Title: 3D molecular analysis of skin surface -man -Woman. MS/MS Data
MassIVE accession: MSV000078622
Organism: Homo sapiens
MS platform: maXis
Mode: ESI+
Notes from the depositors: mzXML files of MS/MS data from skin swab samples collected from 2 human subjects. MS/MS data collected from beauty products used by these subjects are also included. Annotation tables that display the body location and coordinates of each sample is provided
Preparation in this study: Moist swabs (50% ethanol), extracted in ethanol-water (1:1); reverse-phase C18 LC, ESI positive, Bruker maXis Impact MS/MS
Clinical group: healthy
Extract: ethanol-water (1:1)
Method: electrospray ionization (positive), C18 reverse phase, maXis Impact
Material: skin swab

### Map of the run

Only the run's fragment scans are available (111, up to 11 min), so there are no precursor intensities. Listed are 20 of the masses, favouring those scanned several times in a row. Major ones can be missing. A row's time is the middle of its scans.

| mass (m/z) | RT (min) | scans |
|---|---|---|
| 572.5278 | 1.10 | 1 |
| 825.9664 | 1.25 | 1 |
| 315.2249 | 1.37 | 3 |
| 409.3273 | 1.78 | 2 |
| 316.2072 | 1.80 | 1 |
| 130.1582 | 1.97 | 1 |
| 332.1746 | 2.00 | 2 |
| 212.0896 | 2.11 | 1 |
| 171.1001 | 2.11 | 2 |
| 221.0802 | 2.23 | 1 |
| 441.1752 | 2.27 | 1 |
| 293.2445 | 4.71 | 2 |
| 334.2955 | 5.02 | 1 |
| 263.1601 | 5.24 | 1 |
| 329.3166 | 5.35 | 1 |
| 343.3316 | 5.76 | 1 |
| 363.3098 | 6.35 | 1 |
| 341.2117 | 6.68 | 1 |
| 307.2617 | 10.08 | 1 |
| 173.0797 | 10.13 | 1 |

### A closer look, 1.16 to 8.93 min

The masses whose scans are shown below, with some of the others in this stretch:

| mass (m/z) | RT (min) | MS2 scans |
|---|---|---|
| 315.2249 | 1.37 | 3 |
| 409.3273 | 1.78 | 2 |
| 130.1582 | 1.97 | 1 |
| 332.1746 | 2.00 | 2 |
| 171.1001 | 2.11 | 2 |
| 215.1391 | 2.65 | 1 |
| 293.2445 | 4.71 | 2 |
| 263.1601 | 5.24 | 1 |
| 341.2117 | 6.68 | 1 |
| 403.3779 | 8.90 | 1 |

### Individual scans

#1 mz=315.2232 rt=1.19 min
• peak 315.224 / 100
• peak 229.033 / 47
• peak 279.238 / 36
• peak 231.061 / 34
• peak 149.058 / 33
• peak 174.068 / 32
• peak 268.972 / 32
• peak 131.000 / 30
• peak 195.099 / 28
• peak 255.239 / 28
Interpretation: Best ion formula, uncertain: C14H32N2NaO4+. Another ion of the same compound would help confirm this. Some main peaks are unassigned, so the spectrum may be mixed.

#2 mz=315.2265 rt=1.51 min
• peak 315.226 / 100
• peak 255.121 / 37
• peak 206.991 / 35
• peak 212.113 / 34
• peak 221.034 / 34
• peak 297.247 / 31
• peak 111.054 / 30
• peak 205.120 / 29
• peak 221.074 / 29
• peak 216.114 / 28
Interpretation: Best ion formula, uncertain: C14H32N2NaO4+. Another ion of the same compound would help confirm this. Some main peaks are unassigned, so the spectrum may be mixed.

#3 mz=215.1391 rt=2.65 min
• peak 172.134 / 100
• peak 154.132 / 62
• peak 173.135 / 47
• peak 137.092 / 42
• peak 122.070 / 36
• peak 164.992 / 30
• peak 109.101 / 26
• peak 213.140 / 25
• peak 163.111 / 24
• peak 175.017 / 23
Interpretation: Best ion formula, uncertain: C10H19N2O3+.

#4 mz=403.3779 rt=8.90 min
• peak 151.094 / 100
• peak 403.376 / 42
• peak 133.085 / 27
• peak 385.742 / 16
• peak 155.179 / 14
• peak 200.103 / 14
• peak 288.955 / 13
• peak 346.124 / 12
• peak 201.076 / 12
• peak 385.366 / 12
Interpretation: Best ion formula, uncertain: C24H51O4+. Some main peaks are unassigned, so the spectrum may be mixed.

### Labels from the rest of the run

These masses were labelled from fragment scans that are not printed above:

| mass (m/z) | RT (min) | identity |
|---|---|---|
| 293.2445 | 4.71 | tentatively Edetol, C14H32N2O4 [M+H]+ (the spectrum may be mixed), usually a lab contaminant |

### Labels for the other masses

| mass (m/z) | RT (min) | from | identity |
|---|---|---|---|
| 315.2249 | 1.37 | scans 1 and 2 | tentatively C14H32N2NaO4+ (the spectrum may be mixed) |
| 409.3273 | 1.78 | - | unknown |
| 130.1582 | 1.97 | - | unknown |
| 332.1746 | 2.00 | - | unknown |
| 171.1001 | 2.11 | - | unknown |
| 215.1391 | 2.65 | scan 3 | tentatively C10H19N2O3+ |
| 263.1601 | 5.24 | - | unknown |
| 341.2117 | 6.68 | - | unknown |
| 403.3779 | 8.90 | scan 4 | tentatively C24H51O4+ (the spectrum may be mixed) |